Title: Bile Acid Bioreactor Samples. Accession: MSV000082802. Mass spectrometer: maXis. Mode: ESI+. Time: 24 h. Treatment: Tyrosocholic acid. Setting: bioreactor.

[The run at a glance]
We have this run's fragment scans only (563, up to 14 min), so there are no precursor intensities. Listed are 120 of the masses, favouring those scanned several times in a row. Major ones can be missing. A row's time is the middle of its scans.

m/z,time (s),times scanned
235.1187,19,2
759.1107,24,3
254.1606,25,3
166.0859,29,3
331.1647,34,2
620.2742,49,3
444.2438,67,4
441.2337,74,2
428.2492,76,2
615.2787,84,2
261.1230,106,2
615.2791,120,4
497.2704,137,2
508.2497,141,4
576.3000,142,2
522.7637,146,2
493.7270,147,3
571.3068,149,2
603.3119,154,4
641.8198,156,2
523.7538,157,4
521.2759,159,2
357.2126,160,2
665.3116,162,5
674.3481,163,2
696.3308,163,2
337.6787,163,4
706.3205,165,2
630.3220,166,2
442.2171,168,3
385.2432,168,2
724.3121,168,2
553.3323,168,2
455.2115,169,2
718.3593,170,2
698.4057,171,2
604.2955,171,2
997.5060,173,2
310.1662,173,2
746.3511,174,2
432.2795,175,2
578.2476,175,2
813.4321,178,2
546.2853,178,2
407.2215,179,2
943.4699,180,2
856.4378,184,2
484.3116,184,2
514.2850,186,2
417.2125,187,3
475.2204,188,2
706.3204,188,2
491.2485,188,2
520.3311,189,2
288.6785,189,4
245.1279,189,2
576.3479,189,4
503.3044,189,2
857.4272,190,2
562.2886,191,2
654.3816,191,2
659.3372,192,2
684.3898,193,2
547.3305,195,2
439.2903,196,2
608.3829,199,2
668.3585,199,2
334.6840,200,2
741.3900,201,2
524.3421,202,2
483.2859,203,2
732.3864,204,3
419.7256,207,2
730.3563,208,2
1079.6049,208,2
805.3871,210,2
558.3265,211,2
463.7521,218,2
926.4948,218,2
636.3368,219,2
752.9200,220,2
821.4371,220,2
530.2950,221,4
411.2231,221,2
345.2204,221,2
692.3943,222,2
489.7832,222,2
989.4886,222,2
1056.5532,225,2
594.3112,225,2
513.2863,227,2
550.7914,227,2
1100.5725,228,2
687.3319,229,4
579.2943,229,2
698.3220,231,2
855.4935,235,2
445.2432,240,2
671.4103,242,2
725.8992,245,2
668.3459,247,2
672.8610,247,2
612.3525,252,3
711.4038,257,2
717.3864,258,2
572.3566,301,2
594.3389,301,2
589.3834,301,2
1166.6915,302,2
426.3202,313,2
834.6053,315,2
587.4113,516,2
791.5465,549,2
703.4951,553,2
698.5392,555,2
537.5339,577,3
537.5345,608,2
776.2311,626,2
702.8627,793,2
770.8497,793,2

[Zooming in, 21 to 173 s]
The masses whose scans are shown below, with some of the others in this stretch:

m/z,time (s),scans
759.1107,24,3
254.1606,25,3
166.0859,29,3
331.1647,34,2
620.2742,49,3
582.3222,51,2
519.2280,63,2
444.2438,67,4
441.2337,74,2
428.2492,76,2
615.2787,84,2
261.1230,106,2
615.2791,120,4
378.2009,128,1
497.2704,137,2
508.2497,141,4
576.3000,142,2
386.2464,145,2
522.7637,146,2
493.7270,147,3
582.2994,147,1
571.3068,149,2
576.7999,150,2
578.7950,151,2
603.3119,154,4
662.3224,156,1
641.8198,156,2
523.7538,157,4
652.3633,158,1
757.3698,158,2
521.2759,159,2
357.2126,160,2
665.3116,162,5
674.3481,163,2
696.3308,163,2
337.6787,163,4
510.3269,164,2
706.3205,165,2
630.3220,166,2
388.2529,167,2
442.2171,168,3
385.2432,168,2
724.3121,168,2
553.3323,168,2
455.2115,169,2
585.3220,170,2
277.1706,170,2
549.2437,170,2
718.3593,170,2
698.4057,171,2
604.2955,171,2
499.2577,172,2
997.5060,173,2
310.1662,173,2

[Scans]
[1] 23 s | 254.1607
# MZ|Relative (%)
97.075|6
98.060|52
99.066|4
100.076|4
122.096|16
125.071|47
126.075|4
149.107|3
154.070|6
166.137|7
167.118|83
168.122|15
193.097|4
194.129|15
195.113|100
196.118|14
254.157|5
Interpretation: [M+H]+ of C11H19N5O2; a weak lead is Verpacamide A, NC(N)=NCCCC1NC(=O)C2CCCN2C1=O or something close to it. Class: Carboxylic acids and derivatives.
Fragment ions: m/z 195.113 C10H15N2O2+ (loss of CH5N3); m/z 194.129 C10H16N3O+ (loss of CH4N2O); m/z 193.097 C10H13N2O2+ (loss of CH7N3); m/z 167.118 C9H15N2O+ (loss of C2H5N3O); m/z 125.071 C6H9N2O+; m/z 122.096 C8H12N+; m/z 98.060 C5H8NO+; m/z 97.075 C5H9N2+

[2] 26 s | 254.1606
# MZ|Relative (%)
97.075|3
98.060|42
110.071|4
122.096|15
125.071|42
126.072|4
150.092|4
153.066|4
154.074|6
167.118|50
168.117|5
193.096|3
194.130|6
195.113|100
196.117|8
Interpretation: [M+H]+ of C11H19N5O2; a weak lead is Verpacamide A, NC(N)=NCCCC1NC(=O)C2CCCN2C1=O or something close to it. Class: Carboxylic acids and derivatives.
Fragment ions: m/z 195.113 C10H15N2O2+ (loss of CH5N3); m/z 194.130 C10H16N3O+ (loss of CH4N2O); m/z 167.118 C9H15N2O+ (loss of C2H5N3O); m/z 153.066 C7H9N2O2+; m/z 125.071 C6H9N2O+; m/z 122.096 C8H12N+; m/z 98.060 C5H8NO+

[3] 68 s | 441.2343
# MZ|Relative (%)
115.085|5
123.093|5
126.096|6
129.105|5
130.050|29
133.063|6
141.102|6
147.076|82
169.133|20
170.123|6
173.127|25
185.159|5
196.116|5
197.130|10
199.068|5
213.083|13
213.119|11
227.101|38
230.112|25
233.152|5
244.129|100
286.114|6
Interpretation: Likely formula C20H32N4O7 ([M+H]+, ion C20H33N4O7+).
Fragment ions: m/z 244.129 C10H18N3O4+; m/z 233.152 C15H21O2+; m/z 230.112 C9H16N3O4+; m/z 227.101 C10H15N2O4+; m/z 213.119 C5H17N4O5+; m/z 213.083 C4H13N4O6+; m/z 173.127 C8H17N2O2+; m/z 169.133 C9H17N2O+; m/z 147.076 C5H11N2O3+; m/z 141.102 C7H13N2O+; m/z 130.050 C5H8NO3+; m/z 123.093 C7H11N2+; m/z 115.085 C5H11N2O+

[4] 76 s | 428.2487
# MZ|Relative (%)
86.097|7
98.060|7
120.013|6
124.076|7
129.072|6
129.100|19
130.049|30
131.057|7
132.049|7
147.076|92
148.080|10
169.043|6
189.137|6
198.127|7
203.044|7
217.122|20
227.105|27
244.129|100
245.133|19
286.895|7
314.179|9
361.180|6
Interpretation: Likely formula C19H33N5O6 ([M+H]+, ion C19H34N5O6+). Class: Polypeptides. A better scan would help confirm this.
Possible structures for C19H33N5O6 [M+H]+ (probability): 11% CCC(C)C(NC(=O)C(C)N)C(=O)N1CCCC1C(=O)NC(CCC(N)=O)C(=O)O (in silico); 7% CC(C)CC(NC(=O)C(C)N)C(=O)N1CCCC1C(=O)NC(CCC(N)=O)C(=O)O (in silico); 82% none of these
Fragment ions: m/z 314.179 C13H24N5O4+; m/z 244.129 C10H18N3O4+; m/z 217.122 C14H17O2+; m/z 203.044 C10H7N2O3+; m/z 198.127 C14H16N+; m/z 189.137 C12H17N2+; m/z 147.076 C5H11N2O3+; m/z 130.049 C5H8NO3+; m/z 124.076 C7H10NO+; m/z 98.060 C5H8NO+; m/z 86.097 C5H12N+

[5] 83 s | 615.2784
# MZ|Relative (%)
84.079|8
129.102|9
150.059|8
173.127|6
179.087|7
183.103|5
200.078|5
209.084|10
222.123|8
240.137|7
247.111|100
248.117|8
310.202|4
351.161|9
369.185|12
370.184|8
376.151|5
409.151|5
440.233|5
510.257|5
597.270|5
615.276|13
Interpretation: Likely formula C26H42N6O9S ([M+H]+, ion C26H43N6O9S+). Class: Polypeptides. A better scan would help confirm this.
Possible structures for C26H42N6O9S [M+H]+ (probability): 18% CSCCC(NC(=O)C1CCCN1C(=O)C(CCC(=O)O)NC(=O)C(CCCCN)NC(=O)C1CCC(=O)N1)C(=O)O (in silico); 82% none of these
Fragment ions: m/z 615.276 C26H43N6O9S+ precursor; m/z 597.270 C26H41N6O8S+ (loss of H2O); m/z 222.123 C11H16N3O2+; m/z 173.127 C8H17N2O2+; m/z 150.059 C5H12NO2S+; m/z 129.102 C6H13N2O+

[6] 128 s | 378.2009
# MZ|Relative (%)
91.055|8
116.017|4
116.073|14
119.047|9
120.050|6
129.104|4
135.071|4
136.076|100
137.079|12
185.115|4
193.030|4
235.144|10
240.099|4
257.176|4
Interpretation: Likely Tyr-Val-Pro, CC(C)C(NC(=O)C(N)Cc1ccc(O)cc1)C(=O)N1CCCC1C(=O)O or a close isomer (C19H27N3O5, [M+H]+). Class: Carboxylic acids and derivatives.
Fragment ions: m/z 257.176 C14H25O4+; m/z 240.099 C10H14N3O4+; m/z 235.144 C13H19N2O2+; m/z 136.076 C8H10NO+; m/z 91.055 C7H7+

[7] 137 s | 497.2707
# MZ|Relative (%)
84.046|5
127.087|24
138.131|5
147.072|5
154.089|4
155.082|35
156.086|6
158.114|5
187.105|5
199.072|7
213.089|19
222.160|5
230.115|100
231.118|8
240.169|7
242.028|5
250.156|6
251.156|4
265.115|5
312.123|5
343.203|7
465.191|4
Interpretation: [M+H]+ of C22H36N6O7; a weak lead is CCC(C)C(NC(=O)C1CCCN1C(=O)CN)C(=O)N1CCCC1C(=O)NC(CC(N)=O)C(=O)O or something close to it. Class: Polypeptides.
Fragment ions: m/z 343.203 C20H27N2O3+; m/z 251.156 C17H19N2+; m/z 222.160 C12H20N3O+; m/z 155.082 C7H11N2O2+; m/z 127.087 C6H11N2O+; m/z 84.046 C4H6NO+

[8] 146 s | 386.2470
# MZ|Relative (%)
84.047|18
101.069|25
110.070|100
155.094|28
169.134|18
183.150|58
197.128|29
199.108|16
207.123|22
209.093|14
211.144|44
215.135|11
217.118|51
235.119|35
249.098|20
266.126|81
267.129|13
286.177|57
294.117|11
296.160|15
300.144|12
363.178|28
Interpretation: Fragments with one fitting formula: 101.069 C4H9N2O+.

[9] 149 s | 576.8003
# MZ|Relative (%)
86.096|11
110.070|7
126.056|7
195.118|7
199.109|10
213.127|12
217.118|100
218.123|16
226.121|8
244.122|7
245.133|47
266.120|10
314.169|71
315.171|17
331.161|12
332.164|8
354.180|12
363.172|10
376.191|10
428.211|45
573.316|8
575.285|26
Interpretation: Fragments with one fitting formula: 126.056 C6H8NO2+, 86.096 C5H12N+.

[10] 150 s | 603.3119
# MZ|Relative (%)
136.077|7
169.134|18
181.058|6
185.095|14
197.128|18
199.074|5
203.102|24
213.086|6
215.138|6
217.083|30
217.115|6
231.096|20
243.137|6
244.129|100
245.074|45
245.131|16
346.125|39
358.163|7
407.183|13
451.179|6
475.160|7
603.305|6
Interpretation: Likely CC(C)C(N)C(=O)N1CCCC1C(=O)NC(Cc1ccc(O)cc1)C(=O)N1CCCC1C(=O)NC(CCC(N)=O)C(=O)O or a close isomer (C29H42N6O8, [M+H]+). Class: Polypeptides.
Fragment ions: m/z 475.160 C20H23N6O8+; m/z 244.129 C10H18N3O4+; m/z 215.138 C10H19N2O3+; m/z 197.128 C10H17N2O2+; m/z 185.095 C13H13O+; m/z 169.134 C9H17N2O+; m/z 136.077 C8H10NO+

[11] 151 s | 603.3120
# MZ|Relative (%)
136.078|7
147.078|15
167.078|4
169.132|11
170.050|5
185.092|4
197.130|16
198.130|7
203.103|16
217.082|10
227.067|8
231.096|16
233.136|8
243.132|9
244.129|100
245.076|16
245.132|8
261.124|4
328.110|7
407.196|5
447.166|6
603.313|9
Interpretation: Likely CC(C)C(N)C(=O)N1CCCC1C(=O)NC(Cc1ccc(O)cc1)C(=O)N1CCCC1C(=O)NC(CCC(N)=O)C(=O)O or a close isomer (C29H42N6O8, [M+H]+).
Fragment ions: m/z 603.313 C29H43N6O8+ precursor; m/z 244.129 C10H18N3O4+; m/z 197.130 C10H17N2O2+; m/z 185.092 C8H13N2O3+; m/z 169.132 C9H17N2O+; m/z 147.078 C5H11N2O3+

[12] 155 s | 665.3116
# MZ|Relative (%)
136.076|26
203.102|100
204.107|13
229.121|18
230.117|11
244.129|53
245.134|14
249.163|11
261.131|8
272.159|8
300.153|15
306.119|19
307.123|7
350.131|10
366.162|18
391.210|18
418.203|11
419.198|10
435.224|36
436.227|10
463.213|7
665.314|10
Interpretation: Likely formula C30H44N6O11 ([M+H]+, ion C30H45N6O11+).
Fragment ions: m/z 665.314 C30H45N6O11+ precursor; m/z 249.163 C19H21+; m/z 244.129 C10H18N3O4+; m/z 230.117 C14H16NO2+; m/z 136.076 C8H10NO+

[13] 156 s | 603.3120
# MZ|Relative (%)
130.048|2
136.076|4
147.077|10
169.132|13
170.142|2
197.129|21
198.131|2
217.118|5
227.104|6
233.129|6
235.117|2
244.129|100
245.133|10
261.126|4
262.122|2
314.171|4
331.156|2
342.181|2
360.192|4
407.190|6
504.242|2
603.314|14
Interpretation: Likely CC(C)C(N)C(=O)N1CCCC1C(=O)NC(Cc1ccc(O)cc1)C(=O)N1CCCC1C(=O)NC(CCC(N)=O)C(=O)O or a close isomer (C29H42N6O8, [M+H]+).
Fragment ions: m/z 603.314 C29H43N6O8+ precursor; m/z 244.129 C10H18N3O4+; m/z 233.129 C13H17N2O2+; m/z 197.129 C10H17N2O2+; m/z 147.077 C5H11N2O3+; m/z 136.076 C8H10NO+

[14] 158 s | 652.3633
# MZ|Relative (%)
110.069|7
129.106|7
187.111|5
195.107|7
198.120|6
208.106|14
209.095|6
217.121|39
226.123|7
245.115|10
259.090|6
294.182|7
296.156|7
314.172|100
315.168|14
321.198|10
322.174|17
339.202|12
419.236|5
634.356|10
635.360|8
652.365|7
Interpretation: Likely formula C30H49N7O9 ([M+H]+, ion C30H50N7O9+). Class: Polypeptides.
Possible structures for C30H49N7O9 [M+H]+ (probability): 8% CC(C)CC(NC(=O)C1CCCN1C(=O)C(N)CCC(N)=O)C(=O)N1CCCC1C(=O)N1CCCC1C(=O)NC(C(=O)O)C(C)O (in silico); 3% CCC(C)C(NC(=O)C1CCCN1C(=O)C(N)CCC(N)=O)C(=O)N1CCCC1C(=O)N1CCCC1C(=O)NC(C(=O)O)C(C)O (in silico); 89% none of these
Fragment ions: m/z 652.365 C30H50N7O9+ precursor; m/z 634.356 C30H48N7O8+ (loss of H2O); m/z 321.198 C21H25N2O+; m/z 296.156 C9H22N5O6+; m/z 209.095 C15H13O+; m/z 187.111 C13H15O+

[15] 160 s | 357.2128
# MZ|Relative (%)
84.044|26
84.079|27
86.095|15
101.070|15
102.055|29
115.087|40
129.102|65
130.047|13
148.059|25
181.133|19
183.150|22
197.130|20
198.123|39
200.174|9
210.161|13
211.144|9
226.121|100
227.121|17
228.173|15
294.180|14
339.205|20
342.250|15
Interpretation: Likely formula C16H28N4O5 ([M+H]+, ion C16H29N4O5+).
Possible structures for C16H28N4O5 [M+H]+ (probability): 16% Pro-Gln-Ile, CCC(C)C(NC(=O)C(CCC(N)=O)NC(=O)C1CCCN1)C(=O)O; 84% none of these
Fragment ions: m/z 339.205 C16H27N4O4+ (loss of H2O); m/z 294.180 C15H24N3O3+ (loss of CH5NO2); m/z 228.173 C11H22N3O2+; m/z 211.144 C11H19N2O2+; m/z 210.161 C11H20N3O+; m/z 200.174 C10H22N3O+; m/z 198.123 C9H16N3O2+; m/z 183.150 C10H19N2O+; m/z 181.133 C10H17N2O+; m/z 148.059 C5H10NO4+; m/z 129.102 C6H13N2O+; m/z 115.087 C5H11N2O+; m/z 102.055 C4H8NO2+; m/z 101.070 C4H9N2O+; m/z 86.095 C5H12N+; m/z 84.079 C5H10N+; m/z 84.044 C4H6NO+

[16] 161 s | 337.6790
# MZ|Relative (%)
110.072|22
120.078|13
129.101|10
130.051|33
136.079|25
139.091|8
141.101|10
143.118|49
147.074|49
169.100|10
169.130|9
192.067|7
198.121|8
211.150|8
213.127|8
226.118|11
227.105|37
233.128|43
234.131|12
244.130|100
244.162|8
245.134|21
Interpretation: Not annotated.

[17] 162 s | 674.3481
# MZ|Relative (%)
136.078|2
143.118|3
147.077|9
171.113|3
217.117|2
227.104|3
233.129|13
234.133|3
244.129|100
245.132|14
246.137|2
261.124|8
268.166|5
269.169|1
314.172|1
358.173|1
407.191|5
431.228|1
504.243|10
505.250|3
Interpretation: Comes out with scan 14, and together they fit one molecule, C30H49N7O9, as [M+H]+ there and [M+Na]+ here. Without that clue: [M+H]+ of C32H47N7O9; a weak lead is CC(N)C(=O)NC(C(=O)N1CCCC1C(=O)NC(Cc1ccc(O)cc1)C(=O)N1CCCC1C(=O)NC(CCC(N)=O)C(=O)O)C(C)C or something close to it.
Fragment ions: m/z 268.166 C13H22N3O3+; m/z 233.129 C13H17N2O2+; m/z 147.077 C5H11N2O3+

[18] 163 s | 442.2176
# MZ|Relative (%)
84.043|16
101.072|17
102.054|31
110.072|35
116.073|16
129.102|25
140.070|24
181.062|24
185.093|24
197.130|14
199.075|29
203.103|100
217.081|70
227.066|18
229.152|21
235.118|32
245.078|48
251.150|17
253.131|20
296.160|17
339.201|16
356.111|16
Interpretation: Precursor loses C6H10O4 to 296.160. Fragments with one fitting formula: 102.054 C4H8NO2+, 101.072 C4H9N2O+. Formula candidates: C20H32N3O8+ 0.08.

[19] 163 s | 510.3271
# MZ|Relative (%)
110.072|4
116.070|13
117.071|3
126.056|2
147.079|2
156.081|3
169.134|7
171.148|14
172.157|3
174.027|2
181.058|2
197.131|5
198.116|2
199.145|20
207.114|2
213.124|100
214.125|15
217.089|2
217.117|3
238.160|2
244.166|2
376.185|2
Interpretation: Likely CC(C)C(N)C(=O)NC(C(=O)NC(C(=O)N1CCCC1C(=O)N1CCCC1C(=O)O)C(C)C)C(C)C or a close isomer (C25H43N5O6, [M+H]+). Class: Polypeptides.
Fragment ions: m/z 213.124 C10H17N2O3+; m/z 199.145 C10H19N2O2+; m/z 197.131 C15H17+; m/z 171.148 C9H19N2O+; m/z 169.134 C9H17N2O+; m/z 116.070 C5H10NO2+

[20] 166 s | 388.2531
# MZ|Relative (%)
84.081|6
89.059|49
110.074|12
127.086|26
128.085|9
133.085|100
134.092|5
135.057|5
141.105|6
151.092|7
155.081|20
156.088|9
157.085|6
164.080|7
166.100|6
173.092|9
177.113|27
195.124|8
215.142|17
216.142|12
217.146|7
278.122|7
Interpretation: Tentatively Octaethylene glycol, OCCOCCOCCOCCOCCOCCOCCOCCO (C16H34O9, [M+NH4]+).
Possible structures for C16H34O9 [M+NH4]+ (probability): 51% Octaethylene glycol, OCCOCCOCCOCCOCCOCCOCCOCCO; 49% none of these
Fragment ions: m/z 195.124 C8H19O5+; m/z 177.113 C8H17O4+; m/z 133.085 C6H13O3+; m/z 89.059 C4H9O2+

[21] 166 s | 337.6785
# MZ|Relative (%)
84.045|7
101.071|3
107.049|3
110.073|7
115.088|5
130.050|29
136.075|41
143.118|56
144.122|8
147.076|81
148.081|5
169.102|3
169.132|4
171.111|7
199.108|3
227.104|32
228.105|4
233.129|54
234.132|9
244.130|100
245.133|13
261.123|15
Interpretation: Fragments with one fitting formula: 115.088 C5H11N2O+, 84.045 C4H6NO+.

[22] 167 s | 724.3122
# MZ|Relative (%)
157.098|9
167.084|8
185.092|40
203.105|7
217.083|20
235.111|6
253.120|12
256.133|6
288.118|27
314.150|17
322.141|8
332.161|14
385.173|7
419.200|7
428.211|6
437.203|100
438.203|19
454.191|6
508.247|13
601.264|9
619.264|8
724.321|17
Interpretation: Likely formula C31H45N7O13 ([M+H]+, ion C31H46N7O13+). Class: Polypeptides.
Possible structures for C31H45N7O13 [M+H]+ (probability): 16% CC(NC(=O)C(CCC(=O)O)NC(=O)C(N)CO)C(=O)N1CCCC1C(=O)NC(CO)C(=O)NC(Cc1ccccc1)C(=O)NC(CO)C(=O)O (in silico); 4% CC(NC(=O)C(CO)NC(=O)C(N)CCC(=O)O)C(=O)N1CCCC1C(=O)NC(CO)C(=O)NC(Cc1ccccc1)C(=O)NC(CO)C(=O)O (in silico); 80% none of these
Fragment ions: m/z 724.321 C31H46N7O13+ precursor; m/z 235.111 C17H15O+; m/z 185.092 C8H13N2O3+; m/z 167.084 C13H11+; m/z 157.098 C7H13N2O2+

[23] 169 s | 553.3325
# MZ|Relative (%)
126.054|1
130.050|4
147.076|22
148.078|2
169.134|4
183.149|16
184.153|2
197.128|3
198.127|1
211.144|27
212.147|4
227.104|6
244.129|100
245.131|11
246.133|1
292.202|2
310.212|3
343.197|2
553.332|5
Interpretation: [M+H]+ of C26H44N6O7; a weak lead is CC(C)CC(N)C(=O)N1CCCC1C(=O)NC(C(=O)N1CCCC1C(=O)NC(CCC(N)=O)C(=O)O)C(C)C or something close to it.
Fragment ions: m/z 553.332 C26H45N6O7+ precursor; m/z 244.129 C10H18N3O4+; m/z 211.144 C11H19N2O2+; m/z 183.149 C10H19N2O+; m/z 147.076 C5H11N2O3+

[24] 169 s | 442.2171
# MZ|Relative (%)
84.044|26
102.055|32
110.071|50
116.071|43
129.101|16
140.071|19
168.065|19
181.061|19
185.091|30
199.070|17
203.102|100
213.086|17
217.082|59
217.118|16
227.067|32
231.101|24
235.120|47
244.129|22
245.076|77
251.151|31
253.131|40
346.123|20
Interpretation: Fragments with one fitting formula: 116.071 C5H10NO2+, 102.055 C4H8NO2+.

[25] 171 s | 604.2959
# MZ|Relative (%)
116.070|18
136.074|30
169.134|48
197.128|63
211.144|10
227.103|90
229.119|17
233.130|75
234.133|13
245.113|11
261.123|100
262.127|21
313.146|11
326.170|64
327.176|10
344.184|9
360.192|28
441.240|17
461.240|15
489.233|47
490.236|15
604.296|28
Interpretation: Likely beta-casochemotide-1, CC(C)C(NC(=O)C1CCCN1C(=O)C(N)Cc1ccc(O)cc1)C(=O)NC(CCC(=O)O)C(=O)N1CCCC1C(=O)O or a close isomer (C29H41N5O9, [M+H]+). Class: Polypeptides.
Fragment ions: m/z 604.296 C29H42N5O9+ precursor; m/z 489.233 C24H33N4O7+; m/z 441.240 C25H33N2O5+; m/z 261.123 C14H17N2O3+; m/z 245.113 C10H17N2O5+; m/z 229.119 C10H17N2O4+; m/z 227.103 C10H15N2O4+; m/z 211.144 C11H19N2O2+; m/z 197.128 C10H17N2O2+; m/z 169.134 C9H17N2O+; m/z 116.070 C5H10NO2+

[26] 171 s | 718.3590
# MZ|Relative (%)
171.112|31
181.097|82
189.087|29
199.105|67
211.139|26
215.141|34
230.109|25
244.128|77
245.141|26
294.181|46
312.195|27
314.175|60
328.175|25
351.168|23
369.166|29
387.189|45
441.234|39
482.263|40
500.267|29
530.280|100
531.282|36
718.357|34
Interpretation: Likely formula C30H51N7O13 ([M+H]+, ion C30H52N7O13+). Class: Polypeptides. A better scan would help confirm this.
Fragment ions: m/z 718.357 C30H52N7O13+ precursor; m/z 294.181 C15H24N3O3+; m/z 181.097 C9H13N2O2+; m/z 171.112 C8H15N2O2+

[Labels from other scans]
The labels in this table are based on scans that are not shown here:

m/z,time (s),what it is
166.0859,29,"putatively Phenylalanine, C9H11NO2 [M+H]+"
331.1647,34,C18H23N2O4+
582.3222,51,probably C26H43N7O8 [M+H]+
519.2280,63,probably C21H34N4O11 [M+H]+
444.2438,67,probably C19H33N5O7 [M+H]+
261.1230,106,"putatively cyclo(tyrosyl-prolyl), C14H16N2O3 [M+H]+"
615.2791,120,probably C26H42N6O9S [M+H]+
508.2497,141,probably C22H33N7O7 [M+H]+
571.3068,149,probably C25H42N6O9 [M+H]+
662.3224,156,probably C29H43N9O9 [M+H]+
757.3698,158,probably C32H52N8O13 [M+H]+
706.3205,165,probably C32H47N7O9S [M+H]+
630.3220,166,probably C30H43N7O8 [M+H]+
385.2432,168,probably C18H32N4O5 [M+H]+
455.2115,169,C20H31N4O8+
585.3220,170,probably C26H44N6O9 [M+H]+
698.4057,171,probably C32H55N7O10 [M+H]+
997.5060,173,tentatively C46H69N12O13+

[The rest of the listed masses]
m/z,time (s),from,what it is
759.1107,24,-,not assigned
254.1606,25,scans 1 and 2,"tentatively Verpacamide A or an isomer, C11H19N5O2 [M+H]+"
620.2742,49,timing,probably [M+K]+ of the molecule that gives 582.3222 (C26H43N7O8)
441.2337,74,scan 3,probably C20H32N4O7 [M+H]+
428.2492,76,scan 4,probably C19H33N5O6 [M+H]+
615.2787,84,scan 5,probably C26H42N6O9S [M+H]+
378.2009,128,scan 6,"likely Tyr-Val-Pro or an isomer, C19H27N3O5 [M+H]+"
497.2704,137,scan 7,"tentatively CCC(C)C(NC(=O)C1CCCN1C(=O)CN)C(=O)N1CCCC1C(=O)NC(CC(N)=O)C(=O)O or an isomer, C22H36N6O7 [M+H]+"
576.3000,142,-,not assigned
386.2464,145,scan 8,not assigned
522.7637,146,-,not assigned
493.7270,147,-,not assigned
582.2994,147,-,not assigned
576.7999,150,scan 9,not assigned
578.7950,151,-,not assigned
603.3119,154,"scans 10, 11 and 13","likely CC(C)C(N)C(=O)N1CCCC1C(=O)NC(Cc1ccc(O)cc1)C(=O)N1CCCC1C(=O)NC(CCC(N)=O)C(=O)O or an isomer, C29H42N6O8 [M+H]+"
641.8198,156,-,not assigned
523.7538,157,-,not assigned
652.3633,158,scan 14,probably C30H49N7O9 [M+H]+
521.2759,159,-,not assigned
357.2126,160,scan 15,probably C16H28N4O5 [M+H]+
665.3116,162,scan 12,probably C30H44N6O11 [M+H]+
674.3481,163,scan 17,"tentatively CC(N)C(=O)NC(C(=O)N1CCCC1C(=O)NC(Cc1ccc(O)cc1)C(=O)N1CCCC1C(=O)NC(CCC(N)=O)C(=O)O)C(C)C or an isomer, C32H47N7O9 [M+H]+"
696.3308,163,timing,probably [M+Na]+ of the molecule that gives 674.3481 (C32H47N7O9)
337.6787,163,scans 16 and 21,not assigned
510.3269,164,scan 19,"likely CC(C)C(N)C(=O)NC(C(=O)NC(C(=O)N1CCCC1C(=O)N1CCCC1C(=O)O)C(C)C)C(C)C or an isomer, C25H43N5O6 [M+H]+"
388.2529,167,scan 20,"tentatively Octaethylene glycol, C16H34O9 [M+NH4]+, usually a lab contaminant"
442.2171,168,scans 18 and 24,not assigned
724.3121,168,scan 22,probably C31H45N7O13 [M+H]+
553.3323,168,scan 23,"tentatively CC(C)CC(N)C(=O)N1CCCC1C(=O)NC(C(=O)N1CCCC1C(=O)NC(CCC(N)=O)C(=O)O)C(C)C or an isomer, C26H44N6O7 [M+H]+"
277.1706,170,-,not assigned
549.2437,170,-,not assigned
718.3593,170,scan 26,probably C30H51N7O13 [M+H]+
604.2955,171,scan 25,"likely beta-casochemotide-1 or an isomer, C29H41N5O9 [M+H]+"
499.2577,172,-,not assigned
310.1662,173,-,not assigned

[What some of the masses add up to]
- At 51 s, 2 masses probably come from one molecule, C26H43N7O8: 582.3222 [M+H]+ and 620.2742 [M+K]+.
- At 163 s, 2 masses probably come from one molecule, tentatively CC(N)C(=O)NC(C(=O)N1CCCC1C(=O)NC(Cc1ccc(O)cc1)C(=O)N1CCCC1C(=O)NC(CCC(N)=O)C(=O)O)C(C)C or an isomer (C32H47N7O9): 674.3481 [M+H]+ and 696.3308 [M+Na]+.